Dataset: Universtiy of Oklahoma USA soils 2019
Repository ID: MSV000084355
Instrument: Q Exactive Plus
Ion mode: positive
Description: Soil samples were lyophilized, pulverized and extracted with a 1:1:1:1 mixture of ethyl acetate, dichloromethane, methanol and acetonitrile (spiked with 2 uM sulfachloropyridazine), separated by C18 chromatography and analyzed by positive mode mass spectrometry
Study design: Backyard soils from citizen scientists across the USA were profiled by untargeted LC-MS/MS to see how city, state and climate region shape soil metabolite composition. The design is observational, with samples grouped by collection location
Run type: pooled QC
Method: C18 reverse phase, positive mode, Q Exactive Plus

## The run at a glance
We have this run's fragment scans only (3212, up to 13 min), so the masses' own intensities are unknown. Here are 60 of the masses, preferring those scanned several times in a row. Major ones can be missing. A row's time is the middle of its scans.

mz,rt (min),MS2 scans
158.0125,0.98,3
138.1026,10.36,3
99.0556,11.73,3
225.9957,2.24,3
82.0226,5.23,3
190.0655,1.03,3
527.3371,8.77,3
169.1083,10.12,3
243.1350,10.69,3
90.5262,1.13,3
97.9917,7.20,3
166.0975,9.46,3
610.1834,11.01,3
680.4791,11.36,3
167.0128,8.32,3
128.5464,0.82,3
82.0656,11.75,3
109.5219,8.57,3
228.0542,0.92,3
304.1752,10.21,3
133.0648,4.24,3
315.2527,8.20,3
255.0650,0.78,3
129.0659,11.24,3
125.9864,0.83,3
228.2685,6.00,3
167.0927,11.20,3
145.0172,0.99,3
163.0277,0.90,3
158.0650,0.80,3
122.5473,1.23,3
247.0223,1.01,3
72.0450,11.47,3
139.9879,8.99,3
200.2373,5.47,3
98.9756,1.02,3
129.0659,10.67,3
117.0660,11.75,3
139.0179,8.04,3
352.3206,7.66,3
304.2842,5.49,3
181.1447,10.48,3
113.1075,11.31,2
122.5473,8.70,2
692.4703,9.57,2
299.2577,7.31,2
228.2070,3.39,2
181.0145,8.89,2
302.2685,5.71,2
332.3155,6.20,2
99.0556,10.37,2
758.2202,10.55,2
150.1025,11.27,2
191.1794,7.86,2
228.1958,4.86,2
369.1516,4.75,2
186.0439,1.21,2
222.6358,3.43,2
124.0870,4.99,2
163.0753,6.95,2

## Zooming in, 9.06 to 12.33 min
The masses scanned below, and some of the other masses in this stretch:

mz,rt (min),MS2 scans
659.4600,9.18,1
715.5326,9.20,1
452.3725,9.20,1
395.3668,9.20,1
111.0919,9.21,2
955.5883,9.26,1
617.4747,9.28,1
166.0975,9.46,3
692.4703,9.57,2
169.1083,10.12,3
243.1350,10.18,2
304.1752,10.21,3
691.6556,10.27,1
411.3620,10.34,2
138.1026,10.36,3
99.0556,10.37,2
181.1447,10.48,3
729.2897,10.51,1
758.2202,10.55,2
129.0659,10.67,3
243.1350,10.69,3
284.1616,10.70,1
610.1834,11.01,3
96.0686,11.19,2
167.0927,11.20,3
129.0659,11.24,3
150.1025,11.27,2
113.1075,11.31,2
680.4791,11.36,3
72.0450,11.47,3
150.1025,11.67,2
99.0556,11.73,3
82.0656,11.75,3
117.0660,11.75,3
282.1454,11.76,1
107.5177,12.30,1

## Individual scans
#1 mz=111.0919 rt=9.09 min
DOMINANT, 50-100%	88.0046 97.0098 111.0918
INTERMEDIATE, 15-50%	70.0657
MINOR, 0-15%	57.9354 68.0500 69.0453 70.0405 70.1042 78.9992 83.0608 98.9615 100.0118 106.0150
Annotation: Tentative composition C6H11N2+. Possibly formed in the source. Much of the strong signal is not assigned to this ion.

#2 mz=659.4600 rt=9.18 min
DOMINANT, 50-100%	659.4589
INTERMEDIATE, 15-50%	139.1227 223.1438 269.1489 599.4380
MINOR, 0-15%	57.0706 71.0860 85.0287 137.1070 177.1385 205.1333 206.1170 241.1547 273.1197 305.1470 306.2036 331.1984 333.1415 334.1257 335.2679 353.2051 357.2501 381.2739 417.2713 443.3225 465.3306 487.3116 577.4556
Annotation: Tentative composition C36H64N2NaO7+.
Fragment ions:
57.0706 C4H9+
71.0860 C5H11+
85.0287 C4H5O2+
137.1070 C8H13N2+
139.1227 C8H15N2+
177.1385 C11H17N2+
205.1333 C12H17N2O+
206.1170 C12H16NO2+
223.1438 C12H19N2O2+
241.1547 C12H21N2O3+
305.1470 C14H22N2NaO4+
306.2036 C16H29NNaO3+
331.1984 C17H28N2NaO3+
333.1415 C15H22N2NaO5+
334.1257 C15H21NNaO6+
335.2679 C18H36N2NaO2+
353.2051 C16H30N2NaO5+
417.2713 C22H38N2NaO4+
465.3306 C24H46N2NaO5+
577.4556 C32H62N2NaO5+ loss of C4H2O2
599.4380 C34H60N2NaO5+ loss of C2H4O2
659.4589 precursor

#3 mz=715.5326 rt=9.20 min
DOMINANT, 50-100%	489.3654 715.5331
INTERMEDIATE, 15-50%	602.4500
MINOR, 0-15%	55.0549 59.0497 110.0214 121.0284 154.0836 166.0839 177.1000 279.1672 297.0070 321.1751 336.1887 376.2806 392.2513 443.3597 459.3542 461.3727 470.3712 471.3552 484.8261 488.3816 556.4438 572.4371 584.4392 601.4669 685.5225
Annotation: Tentative composition C39H72N4NaO6+.
Fragment ions:
154.0836 C6H13NNaO2+
376.2806 C18H38N3O5+
392.2513 C19H35N3NaO4+
602.4500 C33H61N3NaO5+
715.5331 precursor

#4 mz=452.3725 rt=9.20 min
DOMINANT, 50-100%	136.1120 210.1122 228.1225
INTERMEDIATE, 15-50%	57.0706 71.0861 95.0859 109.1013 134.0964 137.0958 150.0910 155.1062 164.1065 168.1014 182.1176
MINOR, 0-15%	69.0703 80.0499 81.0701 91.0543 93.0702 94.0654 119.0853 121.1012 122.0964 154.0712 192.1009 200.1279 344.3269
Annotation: Tentative composition C27H50NO4+. Likely class: Fatty Acyls.
Fragment ions:
57.0706 C4H9+
71.0861 C5H11+
81.0701 C6H9+
93.0702 C7H9+
94.0654 C6H8N+
95.0859 C7H11+
109.1013 C8H13+
119.0853 C9H11+
121.1012 C9H13+
122.0964 C8H12N+
134.0964 C9H12N+
136.1120 C9H14N+
137.0958 C9H13O+
150.0910 C9H12NO+
155.1062 C9H15O2+
164.1065 C10H14NO+
168.1014 C9H14NO2+
182.1176 C10H16NO2+
200.1279 C10H18NO3+
210.1122 C11H16NO3+
228.1225 C11H18NO4+

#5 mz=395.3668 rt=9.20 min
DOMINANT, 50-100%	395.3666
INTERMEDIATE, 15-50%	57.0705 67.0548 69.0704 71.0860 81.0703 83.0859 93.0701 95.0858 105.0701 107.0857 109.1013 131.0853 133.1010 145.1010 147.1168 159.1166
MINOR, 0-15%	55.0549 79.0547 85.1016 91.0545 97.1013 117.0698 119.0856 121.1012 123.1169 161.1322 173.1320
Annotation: Ion C29H47+, likely [M+H-2H2O]+ of C29H50O2; structure open. Likely class: Steroids and steroid derivatives.
Fragment ions:
55.0549 C4H7+
57.0705 C4H9+
67.0548 C5H7+
69.0704 C5H9+
71.0860 C5H11+
79.0547 C6H7+
81.0703 C6H9+
83.0859 C6H11+
85.1016 C6H13+
91.0545 C7H7+
93.0701 C7H9+
95.0858 C7H11+
97.1013 C7H13+
105.0701 C8H9+
107.0857 C8H11+
109.1013 C8H13+
117.0698 C9H9+
119.0856 C9H11+
121.1012 C9H13+
123.1169 C9H15+
131.0853 C10H11+
133.1010 C10H13+
145.1010 C11H13+
147.1168 C11H15+
159.1166 C12H15+
161.1322 C12H17+
173.1320 C13H17+
395.3666 precursor

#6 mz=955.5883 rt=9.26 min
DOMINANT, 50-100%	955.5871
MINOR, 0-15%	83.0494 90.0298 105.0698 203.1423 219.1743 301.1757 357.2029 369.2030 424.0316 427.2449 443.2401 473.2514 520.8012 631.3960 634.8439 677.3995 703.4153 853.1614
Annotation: Low-mass fragments fit 105.0698 C8H9+, 83.0494 C5H7O+. Formula: undetermined. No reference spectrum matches.

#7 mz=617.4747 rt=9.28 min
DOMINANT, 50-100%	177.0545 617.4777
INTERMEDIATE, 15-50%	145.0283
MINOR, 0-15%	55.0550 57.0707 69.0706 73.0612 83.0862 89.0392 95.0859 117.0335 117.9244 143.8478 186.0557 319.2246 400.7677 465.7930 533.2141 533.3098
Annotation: Tentative composition C36H66NaO6+. This ion alone may not settle the call.
Fragment ions:
69.0706 C5H9+
117.0335 C8H5O+
145.0283 C9H5O2+
177.0545 C10H9O3+
319.2246 C18H32NaO3+
617.4777 precursor

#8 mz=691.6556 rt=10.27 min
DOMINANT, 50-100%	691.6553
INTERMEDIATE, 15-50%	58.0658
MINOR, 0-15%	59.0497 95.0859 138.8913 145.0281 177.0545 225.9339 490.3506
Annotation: Low-mass fragments fit 95.0859 C7H11+, 59.0497 C3H7O+, 58.0658 C3H8N+. Formula: undetermined. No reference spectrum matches.

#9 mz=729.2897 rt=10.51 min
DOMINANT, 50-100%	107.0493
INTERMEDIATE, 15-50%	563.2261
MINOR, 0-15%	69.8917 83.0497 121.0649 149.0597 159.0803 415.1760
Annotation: Tentatively O=C(CCc1ccc(O)cc1)OCC(COC(=O)CCc1ccc(O)cc1)(COC(=O)CCc1ccc(O)cc1)COC(=O)CCc1ccc(O)cc1 (C41H44O12, [M+H]+).
Chance of each structure for C41H44O12 [M+H]+:
O=C(CCc1ccc(O)cc1)OCC(COC(=O)CCc1ccc(O)cc1)(COC(=O)CCc1ccc(O)cc1)COC(=O)CCc1ccc(O)cc1, p=69%
other, p=31%
Fragment ions:
83.0497 C5H7O+
107.0493 C7H7O+
149.0597 C9H9O2+
159.0803 C11H11O+
563.2261 C32H35O9+

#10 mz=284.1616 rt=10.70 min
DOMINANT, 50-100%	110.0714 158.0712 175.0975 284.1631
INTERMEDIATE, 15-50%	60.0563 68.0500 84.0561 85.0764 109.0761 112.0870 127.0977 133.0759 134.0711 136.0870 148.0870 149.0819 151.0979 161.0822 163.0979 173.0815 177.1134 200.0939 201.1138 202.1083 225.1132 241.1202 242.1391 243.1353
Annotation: Low-mass fragments fit 163.0979 C8H11N4+, 151.0979 C7H11N4+, 148.0870 C8H10N3+, 136.0870 C7H10N3+, 134.0711 C7H8N3+, 133.0759 C8H9N2+, 127.0977 C5H11N4+, 112.0870 C5H10N3+, 110.0714 C5H8N3+, 109.0761 C6H9N2+, 85.0764 C4H9N2+, 68.0500 C4H6N+. Formula: undetermined. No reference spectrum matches.

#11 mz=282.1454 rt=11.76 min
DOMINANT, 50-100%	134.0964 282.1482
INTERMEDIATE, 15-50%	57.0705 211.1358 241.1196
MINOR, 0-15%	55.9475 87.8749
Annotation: Low-mass fragments fit 134.0964 C9H12N+, 57.0705 C4H9+. Formula: undetermined. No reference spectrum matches.

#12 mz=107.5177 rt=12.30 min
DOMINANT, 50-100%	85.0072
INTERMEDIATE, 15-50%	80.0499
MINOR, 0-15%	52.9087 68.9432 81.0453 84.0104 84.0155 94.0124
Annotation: Formula: undetermined. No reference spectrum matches.

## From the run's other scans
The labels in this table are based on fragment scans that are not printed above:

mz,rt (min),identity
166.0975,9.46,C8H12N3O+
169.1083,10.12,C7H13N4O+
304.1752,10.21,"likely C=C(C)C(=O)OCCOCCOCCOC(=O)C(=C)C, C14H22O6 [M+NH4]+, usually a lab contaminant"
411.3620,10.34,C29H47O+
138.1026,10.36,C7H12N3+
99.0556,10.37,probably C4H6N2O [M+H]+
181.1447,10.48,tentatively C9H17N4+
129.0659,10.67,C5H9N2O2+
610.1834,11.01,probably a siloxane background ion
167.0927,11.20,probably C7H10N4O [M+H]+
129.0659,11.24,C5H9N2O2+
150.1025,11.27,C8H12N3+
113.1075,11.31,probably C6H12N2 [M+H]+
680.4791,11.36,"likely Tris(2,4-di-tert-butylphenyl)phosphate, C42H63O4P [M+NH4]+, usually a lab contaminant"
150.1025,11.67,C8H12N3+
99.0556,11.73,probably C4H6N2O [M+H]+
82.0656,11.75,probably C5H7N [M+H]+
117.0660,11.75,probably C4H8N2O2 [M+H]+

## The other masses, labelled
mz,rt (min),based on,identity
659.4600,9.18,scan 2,tentatively C36H64N2NaO7+
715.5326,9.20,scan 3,tentatively C39H72N4NaO6+
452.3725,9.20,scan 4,tentatively C27H50NO4+
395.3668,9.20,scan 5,probably C29H50O2 [M+H-2H2O]+
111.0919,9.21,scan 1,tentatively C6H11N2+ (the spectrum may be mixed)
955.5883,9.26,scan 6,unassigned
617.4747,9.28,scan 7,tentatively C36H66NaO6+
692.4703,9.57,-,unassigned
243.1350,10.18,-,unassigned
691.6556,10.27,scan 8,unassigned
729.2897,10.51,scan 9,"tentatively O=C(CCc1ccc(O)cc1)OCC(COC(=O)CCc1ccc(O)cc1)(COC(=O)CCc1ccc(O)cc1)COC(=O)CCc1ccc(O)cc1, C41H44O12 [M+H]+, usually a lab contaminant"
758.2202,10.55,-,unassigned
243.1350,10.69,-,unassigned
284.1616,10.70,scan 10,unassigned
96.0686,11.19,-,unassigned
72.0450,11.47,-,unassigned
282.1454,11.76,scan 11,unassigned
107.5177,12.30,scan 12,unassigned